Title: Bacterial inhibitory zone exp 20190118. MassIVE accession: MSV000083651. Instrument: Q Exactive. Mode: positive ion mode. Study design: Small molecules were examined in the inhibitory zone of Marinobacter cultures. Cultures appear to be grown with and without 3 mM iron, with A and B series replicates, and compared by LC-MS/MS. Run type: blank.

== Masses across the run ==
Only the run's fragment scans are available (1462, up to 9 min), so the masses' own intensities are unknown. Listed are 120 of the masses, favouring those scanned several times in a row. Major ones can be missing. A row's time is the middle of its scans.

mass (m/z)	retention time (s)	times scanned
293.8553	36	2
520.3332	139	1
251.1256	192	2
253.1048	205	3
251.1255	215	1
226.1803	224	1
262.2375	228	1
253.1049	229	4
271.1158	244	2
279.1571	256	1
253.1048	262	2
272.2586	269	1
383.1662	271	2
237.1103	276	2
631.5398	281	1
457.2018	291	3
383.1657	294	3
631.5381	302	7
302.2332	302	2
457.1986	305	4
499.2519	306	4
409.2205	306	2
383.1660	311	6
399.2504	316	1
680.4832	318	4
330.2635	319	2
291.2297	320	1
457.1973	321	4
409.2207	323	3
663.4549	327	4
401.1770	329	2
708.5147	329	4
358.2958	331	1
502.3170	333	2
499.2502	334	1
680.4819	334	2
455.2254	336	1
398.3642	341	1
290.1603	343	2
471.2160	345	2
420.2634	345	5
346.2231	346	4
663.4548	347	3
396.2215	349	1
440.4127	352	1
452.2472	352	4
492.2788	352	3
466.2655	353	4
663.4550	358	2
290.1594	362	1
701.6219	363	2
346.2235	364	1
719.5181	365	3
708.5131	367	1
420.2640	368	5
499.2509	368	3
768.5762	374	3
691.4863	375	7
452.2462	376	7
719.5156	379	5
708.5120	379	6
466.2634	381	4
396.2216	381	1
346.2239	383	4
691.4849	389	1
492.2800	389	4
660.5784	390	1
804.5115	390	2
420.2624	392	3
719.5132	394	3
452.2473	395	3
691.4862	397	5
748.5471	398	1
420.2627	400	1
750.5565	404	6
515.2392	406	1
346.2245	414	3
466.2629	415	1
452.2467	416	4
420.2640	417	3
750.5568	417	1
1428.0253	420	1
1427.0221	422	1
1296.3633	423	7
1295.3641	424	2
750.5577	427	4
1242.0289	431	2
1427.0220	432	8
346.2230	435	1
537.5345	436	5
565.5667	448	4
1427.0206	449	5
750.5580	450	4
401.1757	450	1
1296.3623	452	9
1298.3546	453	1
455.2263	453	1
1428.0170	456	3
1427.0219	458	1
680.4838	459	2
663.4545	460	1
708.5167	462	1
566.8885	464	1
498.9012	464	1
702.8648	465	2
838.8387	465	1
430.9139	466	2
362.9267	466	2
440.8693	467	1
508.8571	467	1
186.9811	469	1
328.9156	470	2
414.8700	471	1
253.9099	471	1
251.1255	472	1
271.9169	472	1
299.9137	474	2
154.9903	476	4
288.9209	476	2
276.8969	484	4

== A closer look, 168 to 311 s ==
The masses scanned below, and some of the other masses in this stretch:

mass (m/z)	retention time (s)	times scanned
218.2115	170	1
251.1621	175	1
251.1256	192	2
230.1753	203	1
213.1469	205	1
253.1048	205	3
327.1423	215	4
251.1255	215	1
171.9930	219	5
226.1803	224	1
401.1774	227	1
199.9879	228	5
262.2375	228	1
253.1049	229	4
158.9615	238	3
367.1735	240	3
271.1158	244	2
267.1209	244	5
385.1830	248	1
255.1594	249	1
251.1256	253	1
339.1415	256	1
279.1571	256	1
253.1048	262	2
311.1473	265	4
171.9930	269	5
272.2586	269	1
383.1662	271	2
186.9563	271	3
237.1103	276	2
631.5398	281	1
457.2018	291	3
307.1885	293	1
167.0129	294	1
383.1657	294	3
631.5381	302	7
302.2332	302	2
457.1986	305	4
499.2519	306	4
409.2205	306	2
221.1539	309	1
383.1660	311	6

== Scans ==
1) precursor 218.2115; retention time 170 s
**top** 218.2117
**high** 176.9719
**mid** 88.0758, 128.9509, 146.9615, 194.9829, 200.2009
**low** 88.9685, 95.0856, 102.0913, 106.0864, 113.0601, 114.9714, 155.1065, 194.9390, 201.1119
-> The ion is C12H28NO2+.

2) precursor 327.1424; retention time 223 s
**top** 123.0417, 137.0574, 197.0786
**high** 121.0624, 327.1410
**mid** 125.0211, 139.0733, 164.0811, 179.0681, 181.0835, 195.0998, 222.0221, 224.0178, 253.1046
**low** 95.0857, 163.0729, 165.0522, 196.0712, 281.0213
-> Likely formula C14H24O7 ([M+Na]+, ion C14H24NaO7+).
Peaks:
  327.1410: precursor
  253.1046: C11H18NaO5+ (C3H6O2 lost)
  197.0786: C8H14NaO4+ (C6H10O3 lost)
  195.0998: C9H16NaO3+ (C5H8O4 lost)
  181.0835: C8H14NaO3+ (C6H10O4 lost)
  179.0681: C8H12NaO3+ (C6H12O4 lost)
  165.0522: C7H10NaO3+ (C7H14O4 lost)
  163.0729: C8H12NaO2+ (C6H12O5 lost)
  139.0733: C6H12NaO2+ (C8H12O5 lost)
  137.0574: C6H10NaO2+ (C8H14O5 lost)
  125.0211: C4H6NaO3+
  121.0624: C6H10NaO+
  95.0857: C7H11+

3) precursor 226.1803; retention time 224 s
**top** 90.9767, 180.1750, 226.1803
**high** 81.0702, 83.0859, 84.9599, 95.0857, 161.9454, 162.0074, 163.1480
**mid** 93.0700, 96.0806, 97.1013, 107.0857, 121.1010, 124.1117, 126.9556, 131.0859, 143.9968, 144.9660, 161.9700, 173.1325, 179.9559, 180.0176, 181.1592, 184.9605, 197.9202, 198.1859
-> The ion is C13H24NO2+. A better scan would help confirm this.

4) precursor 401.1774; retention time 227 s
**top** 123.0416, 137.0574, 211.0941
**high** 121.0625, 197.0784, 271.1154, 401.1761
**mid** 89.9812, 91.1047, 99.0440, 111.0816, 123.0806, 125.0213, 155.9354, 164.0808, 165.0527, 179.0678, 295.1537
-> Likely formula C17H30O9 ([M+Na]+, ion C17H30NaO9+). A better scan would help confirm this.
Peaks:
  401.1761: precursor
  295.1537: C16H23O5+
  271.1154: C11H20NaO6+ (C6H10O3 lost)
  211.0941: C9H16NaO4+ (C8H14O5 lost)
  197.0784: C8H14NaO4+
  179.0678: C8H12NaO3+
  165.0527: C7H10NaO3+
  137.0574: C6H10NaO2+
  125.0213: C4H6NaO3+
  121.0625: C6H10NaO+
  99.0440: C5H7O2+

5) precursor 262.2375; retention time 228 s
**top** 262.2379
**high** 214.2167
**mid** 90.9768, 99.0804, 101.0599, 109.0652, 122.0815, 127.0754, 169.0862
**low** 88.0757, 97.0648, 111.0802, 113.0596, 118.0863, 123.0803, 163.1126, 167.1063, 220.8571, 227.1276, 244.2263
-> Ion formula probably C14H32NO3+.
Chance of each structure for C14H32NO3 [M]+:
  CCCCCCCCCC[N+](O)(CCO)CCO (in silico) 0.14
  none of these 0.86
Peaks:
  262.2379: precursor
  244.2263: C14H30NO2+ (H2O lost)
  214.2167: C13H28NO+ (CH4O2 lost)
  127.0754: C7H11O2+
  122.0815: C4H12NO3+ (C10H20 lost)
  118.0863: C5H12NO2+ (C9H20O lost)
  113.0596: C6H9O2+
  111.0802: C7H11O+
  109.0652: C7H9O+
  101.0599: C5H9O2+
  99.0804: C6H11O+
  97.0648: C6H9O+
  88.0757: C4H10NO+ (C10H22O2 lost)

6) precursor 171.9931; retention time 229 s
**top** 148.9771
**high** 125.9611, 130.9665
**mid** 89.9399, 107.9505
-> Reads as inorganic or metal-containing ion.

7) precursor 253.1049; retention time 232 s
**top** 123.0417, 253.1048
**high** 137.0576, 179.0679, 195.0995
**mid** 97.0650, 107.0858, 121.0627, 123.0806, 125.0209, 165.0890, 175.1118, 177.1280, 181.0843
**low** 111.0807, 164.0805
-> Likely formula C11H18O5 ([M+Na]+, ion C11H18NaO5+).
Peaks:
  253.1048: precursor
  195.0995: C9H16NaO3+ (C2H2O2 lost)
  181.0843: C8H14NaO3+ (C3H4O2 lost)
  179.0679: C8H12NaO3+ (C3H6O2 lost)
  165.0890: C8H14NaO2+ (C3H4O3 lost)
  137.0576: C6H10NaO2+ (C5H8O3 lost)
  125.0209: C4H6NaO3+ (C7H12O2 lost)
  121.0627: C6H10NaO+ (C5H8O4 lost)
  111.0807: C7H11O+ (C4H7NaO4 lost)
  107.0858: C8H11+ (C3H7NaO5 lost)
  97.0650: C6H9O+ (C5H9NaO4 lost)

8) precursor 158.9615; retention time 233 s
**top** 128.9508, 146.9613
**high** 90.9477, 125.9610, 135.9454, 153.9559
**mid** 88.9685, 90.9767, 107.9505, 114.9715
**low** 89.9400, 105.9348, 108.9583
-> Reads as salt cluster ion.

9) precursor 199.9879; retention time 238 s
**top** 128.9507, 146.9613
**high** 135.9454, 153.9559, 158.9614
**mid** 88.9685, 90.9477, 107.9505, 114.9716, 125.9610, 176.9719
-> Reads as inorganic or metal-containing ion.

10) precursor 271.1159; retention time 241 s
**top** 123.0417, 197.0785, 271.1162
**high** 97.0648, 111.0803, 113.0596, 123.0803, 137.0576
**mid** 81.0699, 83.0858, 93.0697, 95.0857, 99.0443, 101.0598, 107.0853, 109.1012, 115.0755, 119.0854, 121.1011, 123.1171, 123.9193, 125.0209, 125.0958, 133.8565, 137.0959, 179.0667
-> Likely formula C11H20O6 ([M+Na]+, ion C11H20NaO6+).
Peaks:
  271.1162: precursor
  197.0785: C8H14NaO4+ (C3H6O2 lost)
  137.0959: C9H13O+
  137.0576: C6H10NaO2+ (C5H10O4 lost)
  125.0958: C8H13O+ (C3H7NaO5 lost)
  125.0209: C4H6NaO3+ (C7H14O3 lost)
  123.1171: C9H15+ (C2H5NaO6 lost)
  121.1011: C9H13+
  119.0854: C9H11+
  115.0755: C6H11O2+ (C5H9NaO4 lost)
  113.0596: C6H9O2+ (C5H11NaO4 lost)
  111.0803: C7H11O+ (C4H9NaO5 lost)
  109.1012: C8H13+ (C3H7NaO6 lost)
  107.0853: C8H11+
  101.0598: C5H9O2+ (C6H11NaO4 lost)
  99.0443: C5H7O2+ (C6H13NaO4 lost)
  97.0648: C6H9O+ (C5H11NaO5 lost)
  95.0857: C7H11+ (C4H9NaO6 lost)
  93.0697: C7H9+
  83.0858: C6H11+ (C5H9NaO6 lost)
  81.0699: C6H9+ (C5H11NaO6 lost)

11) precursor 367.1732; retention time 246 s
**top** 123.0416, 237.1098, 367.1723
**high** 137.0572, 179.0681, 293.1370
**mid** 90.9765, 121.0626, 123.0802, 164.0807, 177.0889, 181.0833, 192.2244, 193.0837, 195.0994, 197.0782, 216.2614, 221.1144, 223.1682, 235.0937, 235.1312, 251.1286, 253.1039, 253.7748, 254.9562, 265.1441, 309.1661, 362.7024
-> Likely formula C17H28O7 ([M+Na]+, ion C17H28NaO7+).
Peaks:
  367.1723: precursor
  309.1661: C15H26NaO5+ (C2H2O2 lost)
  265.1441: C15H21O4+
  253.1039: C11H18NaO5+ (C6H10O2 lost)
  251.1286: C14H19O4+
  237.1098: C11H18NaO4+ (C6H10O3 lost)
  235.1312: C12H20NaO3+ (C5H8O4 lost)
  235.0937: C11H16NaO4+ (C6H12O3 lost)
  223.1682: C14H23O2+ (C3H5NaO5 lost)
  221.1144: C11H18NaO3+ (C6H10O4 lost)
  197.0782: C8H14NaO4+ (C9H14O3 lost)
  195.0994: C9H16NaO3+ (C8H12O4 lost)
  193.0837: C9H14NaO3+ (C8H14O4 lost)
  181.0833: C8H14NaO3+ (C9H14O4 lost)
  179.0681: C8H12NaO3+ (C9H16O4 lost)
  177.0889: C9H14NaO2+ (C8H14O5 lost)
  137.0572: C6H10NaO2+
  121.0626: C6H10NaO+

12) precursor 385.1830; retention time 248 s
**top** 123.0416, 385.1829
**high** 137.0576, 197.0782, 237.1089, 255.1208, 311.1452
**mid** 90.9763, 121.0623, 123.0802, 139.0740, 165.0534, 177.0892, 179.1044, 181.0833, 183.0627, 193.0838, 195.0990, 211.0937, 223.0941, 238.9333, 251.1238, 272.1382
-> Ion formula probably C17H30NaO8+.
Peaks:
  385.1829: precursor
  311.1452: C14H24NaO6+ (C3H6O2 lost)
  255.1208: C11H20NaO5+ (C6H10O3 lost)
  237.1089: C11H18NaO4+ (C6H12O4 lost)
  223.0941: C10H16NaO4+ (C7H14O4 lost)
  211.0937: C9H16NaO4+ (C8H14O4 lost)
  197.0782: C8H14NaO4+ (C9H16O4 lost)
  195.0990: C9H16NaO3+ (C8H14O5 lost)
  193.0838: C9H14NaO3+ (C8H16O5 lost)
  183.0627: C7H12NaO4+
  181.0833: C8H14NaO3+
  179.1044: C9H16NaO2+
  177.0892: C9H14NaO2+
  139.0740: C6H12NaO2+
  137.0576: C6H10NaO2+
  121.0623: C6H10NaO+

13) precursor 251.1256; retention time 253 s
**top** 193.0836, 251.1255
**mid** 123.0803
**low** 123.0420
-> Likely formula C12H20O4 ([M+Na]+, ion C12H20NaO4+).
Peaks:
  251.1255: precursor
  193.0836: C9H14NaO3+ (C3H6O lost)

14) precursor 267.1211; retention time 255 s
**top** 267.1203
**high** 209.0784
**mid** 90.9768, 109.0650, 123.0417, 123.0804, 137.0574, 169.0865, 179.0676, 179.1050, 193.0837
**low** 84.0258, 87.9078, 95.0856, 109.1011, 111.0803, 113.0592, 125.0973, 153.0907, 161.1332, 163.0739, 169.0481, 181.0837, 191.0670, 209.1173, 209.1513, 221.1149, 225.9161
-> Likely formula C12H20O5 ([M+Na]+, ion C12H20NaO5+).
Peaks:
  267.1203: precursor
  221.1149: C11H18NaO3+ (CH2O2 lost)
  209.1173: C12H17O3+
  209.0784: C9H14NaO4+ (C3H6O lost)
  193.0837: C9H14NaO3+ (C3H6O2 lost)
  191.0670: C9H12NaO3+ (C3H8O2 lost)
  181.0837: C8H14NaO3+ (C4H6O2 lost)
  179.1050: C9H16NaO2+ (C3H4O3 lost)
  179.0676: C8H12NaO3+ (C4H8O2 lost)
  169.0865: C9H13O3+ (C3H7NaO2 lost)
  169.0481: C6H10NaO4+ (C6H10O lost)
  163.0739: C8H12NaO2+ (C4H8O3 lost)
  153.0907: C9H13O2+ (C3H7NaO3 lost)
  137.0574: C6H10NaO2+ (C6H10O3 lost)
  113.0592: C6H9O2+ (C6H11NaO3 lost)
  111.0803: C7H11O+ (C5H9NaO4 lost)
  109.1011: C8H13+ (C4H7NaO5 lost)
  109.0650: C7H9O+ (C5H11NaO4 lost)
  95.0856: C7H11+ (C5H9NaO5 lost)

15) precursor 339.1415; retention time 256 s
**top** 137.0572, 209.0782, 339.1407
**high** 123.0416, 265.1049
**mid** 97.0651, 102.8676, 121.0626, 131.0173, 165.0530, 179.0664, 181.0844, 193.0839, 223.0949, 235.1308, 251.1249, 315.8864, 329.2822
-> Likely formula C15H24O7 ([M+Na]+, ion C15H24NaO7+).
Peaks:
  339.1407: precursor
  265.1049: C12H18NaO5+ (C3H6O2 lost)
  251.1249: C12H20NaO4+ (C3H4O3 lost)
  235.1308: C12H20NaO3+ (C3H4O4 lost)
  223.0949: C10H16NaO4+ (C5H8O3 lost)
  209.0782: C9H14NaO4+ (C6H10O3 lost)
  193.0839: C9H14NaO3+ (C6H10O4 lost)
  181.0844: C8H14NaO3+ (C7H10O4 lost)
  165.0530: C7H10NaO3+ (C8H14O4 lost)
  137.0572: C6H10NaO2+
  121.0626: C6H10NaO+
  97.0651: C6H9O+

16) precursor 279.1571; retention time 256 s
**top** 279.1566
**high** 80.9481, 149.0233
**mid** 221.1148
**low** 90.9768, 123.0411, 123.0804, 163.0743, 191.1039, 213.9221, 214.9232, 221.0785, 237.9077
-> Ion formula probably C14H24NaO4+. Another ion of the same compound would help confirm this.

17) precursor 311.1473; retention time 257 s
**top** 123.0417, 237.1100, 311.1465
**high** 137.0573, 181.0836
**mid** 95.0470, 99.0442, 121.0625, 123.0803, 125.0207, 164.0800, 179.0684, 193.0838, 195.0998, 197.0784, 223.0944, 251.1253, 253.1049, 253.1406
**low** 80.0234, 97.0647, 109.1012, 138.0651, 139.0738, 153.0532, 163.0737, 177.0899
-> Likely formula C14H24O6 ([M+Na]+, ion C14H24NaO6+).
Peaks:
  311.1465: precursor
  253.1406: C12H22NaO4+ (C2H2O2 lost)
  253.1049: C11H18NaO5+ (C3H6O lost)
  251.1253: C12H20NaO4+ (C2H4O2 lost)
  237.1100: C11H18NaO4+ (C3H6O2 lost)
  223.0944: C10H16NaO4+ (C4H8O2 lost)
  197.0784: C8H14NaO4+ (C6H10O2 lost)
  195.0998: C9H16NaO3+ (C5H8O3 lost)
  193.0838: C9H14NaO3+ (C5H10O3 lost)
  181.0836: C8H14NaO3+ (C6H10O3 lost)
  179.0684: C8H12NaO3+ (C6H12O3 lost)
  163.0737: C8H12NaO2+ (C6H12O4 lost)
  153.0532: C6H10NaO3+ (C8H14O3 lost)
  139.0738: C6H12NaO2+ (C8H12O4 lost)
  137.0573: C6H10NaO2+ (C8H14O4 lost)
  125.0207: C4H6NaO3+ (C10H18O3 lost)
  121.0625: C6H10NaO+ (C8H14O5 lost)
  109.1012: C8H13+
  99.0442: C5H7O2+
  97.0647: C6H9O+
  95.0470: C4H8NaO+

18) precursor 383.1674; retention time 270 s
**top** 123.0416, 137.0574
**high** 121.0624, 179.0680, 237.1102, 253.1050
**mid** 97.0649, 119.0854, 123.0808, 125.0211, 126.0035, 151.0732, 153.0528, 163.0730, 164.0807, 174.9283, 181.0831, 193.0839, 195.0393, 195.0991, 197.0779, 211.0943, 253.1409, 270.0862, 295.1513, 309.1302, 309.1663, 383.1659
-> Likely formula C17H28O8 ([M+Na]+, ion C17H28NaO8+).
Peaks:
  383.1659: precursor
  309.1663: C15H26NaO5+ (C2H2O3 lost)
  309.1302: C14H22NaO6+ (C3H6O2 lost)
  295.1513: C14H24NaO5+ (C3H4O3 lost)
  253.1409: C12H22NaO4+ (C5H6O4 lost)
  253.1050: C11H18NaO5+ (C6H10O3 lost)
  237.1102: C11H18NaO4+ (C6H10O4 lost)
  211.0943: C9H16NaO4+ (C8H12O4 lost)
  197.0779: C8H14NaO4+ (C9H14O4 lost)
  195.0991: C9H16NaO3+ (C8H12O5 lost)
  193.0839: C9H14NaO3+ (C8H14O5 lost)
  181.0831: C8H14NaO3+
  179.0680: C8H12NaO3+
  163.0730: C8H12NaO2+
  153.0528: C6H10NaO3+
  151.0732: C7H12NaO2+
  137.0574: C6H10NaO2+
  125.0211: C4H6NaO3+
  121.0624: C6H10NaO+
  119.0854: C9H11+
  97.0649: C6H9O+

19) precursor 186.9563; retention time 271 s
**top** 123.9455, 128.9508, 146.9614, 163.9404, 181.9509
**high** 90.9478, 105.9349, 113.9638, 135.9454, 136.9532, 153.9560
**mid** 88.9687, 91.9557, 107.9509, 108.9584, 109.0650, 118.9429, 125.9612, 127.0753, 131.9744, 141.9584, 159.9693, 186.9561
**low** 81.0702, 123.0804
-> Reads as inorganic or metal-containing ion.

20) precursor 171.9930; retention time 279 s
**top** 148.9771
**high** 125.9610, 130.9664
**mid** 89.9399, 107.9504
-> Reads as inorganic or metal-containing ion.

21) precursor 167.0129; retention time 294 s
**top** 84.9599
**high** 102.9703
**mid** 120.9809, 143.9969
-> Reads as inorganic or metal-containing ion.

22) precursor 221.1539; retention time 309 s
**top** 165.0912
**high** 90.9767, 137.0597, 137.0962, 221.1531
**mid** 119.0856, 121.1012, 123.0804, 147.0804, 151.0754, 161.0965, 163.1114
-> [M+H]+ of C14H20O2; best candidate, uncertain: 2,6-Di-tert-butyl-1,4-benzoquinone, CC(C)(C)C1=CC(=O)C=C(C(C)(C)C)C1=O.
Chance of each structure for C14H20O2 [M+H]+:
  2,6-Di-tert-butyl-1,4-benzoquinone, CC(C)(C)C1=CC(=O)C=C(C(C)(C)C)C1=O 0.63
  CC(C)(C)C1=CC(=O)C(C(C)(C)C)=CC1=O 0.07
  2,2,5,7,8-Pentamethyl-6-chromanol, Cc1c(C)c2c(c(C)c1O)CCC(C)(C)O2 0.06
  2,6-di(butan-2-yl)cyclohexa-2,5-diene-1,4-dione, CCC(C)C1=CC(=O)C=C(C(C)CC)C1=O 0.04
  none of these 0.20
Peaks:
  221.1531: precursor
  165.0912: C10H13O2+ (C4H8 lost)
  163.1114: C11H15O+ (C3H6O lost)
  161.0965: C11H13O+ (C3H8O lost)
  151.0754: C9H11O2+ (C5H10 lost)
  147.0804: C10H11O+ (C4H10O lost)
  137.0962: C9H13O+ (C5H8O lost)
  137.0597: C8H9O2+ (C6H12 lost)
  121.1012: C9H13+ (C5H8O2 lost)
  119.0856: C9H11+ (C5H10O2 lost)

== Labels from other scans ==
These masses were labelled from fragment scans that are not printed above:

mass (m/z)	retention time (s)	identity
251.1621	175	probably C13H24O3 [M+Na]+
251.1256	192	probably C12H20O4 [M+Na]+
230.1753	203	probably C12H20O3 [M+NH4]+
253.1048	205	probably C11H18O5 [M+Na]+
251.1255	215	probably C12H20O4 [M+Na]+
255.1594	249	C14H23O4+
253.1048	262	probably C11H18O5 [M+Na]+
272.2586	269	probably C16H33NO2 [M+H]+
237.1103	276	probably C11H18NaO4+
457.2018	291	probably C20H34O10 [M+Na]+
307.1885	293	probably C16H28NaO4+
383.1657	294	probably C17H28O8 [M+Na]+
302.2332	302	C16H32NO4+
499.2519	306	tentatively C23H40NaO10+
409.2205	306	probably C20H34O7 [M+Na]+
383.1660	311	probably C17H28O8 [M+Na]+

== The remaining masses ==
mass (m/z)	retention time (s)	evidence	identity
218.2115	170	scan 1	probably C12H28NO2+
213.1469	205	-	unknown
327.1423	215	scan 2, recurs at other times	probably C14H24O7 [M+Na]+ (perhaps background, or a peak's tail)
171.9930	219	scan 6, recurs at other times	probably an inorganic or metal-containing ion (perhaps background, or a peak's tail)
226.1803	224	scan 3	probably C13H24NO2+
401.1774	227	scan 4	probably C17H30O9 [M+Na]+
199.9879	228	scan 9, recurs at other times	probably an inorganic or metal-containing ion (perhaps background, or a peak's tail)
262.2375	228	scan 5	tentatively C14H32NO3+
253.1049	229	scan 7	probably C11H18O5 [M+Na]+
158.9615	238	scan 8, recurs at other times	probably a salt cluster ion (perhaps background, or a peak's tail)
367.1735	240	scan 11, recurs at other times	probably C17H28O7 [M+Na]+ (perhaps background, or a peak's tail)
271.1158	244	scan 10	probably C11H20O6 [M+Na]+
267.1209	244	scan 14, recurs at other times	probably C12H20O5 [M+Na]+ (perhaps background, or a peak's tail)
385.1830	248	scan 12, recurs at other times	tentatively C17H30NaO8+ (perhaps background, or a peak's tail)
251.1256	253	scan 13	probably C12H20O4 [M+Na]+
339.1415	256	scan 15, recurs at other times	probably C15H24O7 [M+Na]+ (perhaps background, or a peak's tail)
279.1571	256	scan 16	tentatively C14H24NaO4+
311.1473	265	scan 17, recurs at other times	probably C14H24O6 [M+Na]+ (perhaps background, or a peak's tail)
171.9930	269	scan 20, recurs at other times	probably an inorganic or metal-containing ion (perhaps background, or a peak's tail)
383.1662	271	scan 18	probably C17H28O8 [M+Na]+
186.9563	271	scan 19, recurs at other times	probably an inorganic or metal-containing ion (perhaps background, or a peak's tail)
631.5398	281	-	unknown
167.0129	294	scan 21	probably an inorganic or metal-containing ion
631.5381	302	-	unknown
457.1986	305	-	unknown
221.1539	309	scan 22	tentatively 2,6-Di-tert-butyl-1,4-benzoquinone, C14H20O2 [M+H]+, usually a lab contaminant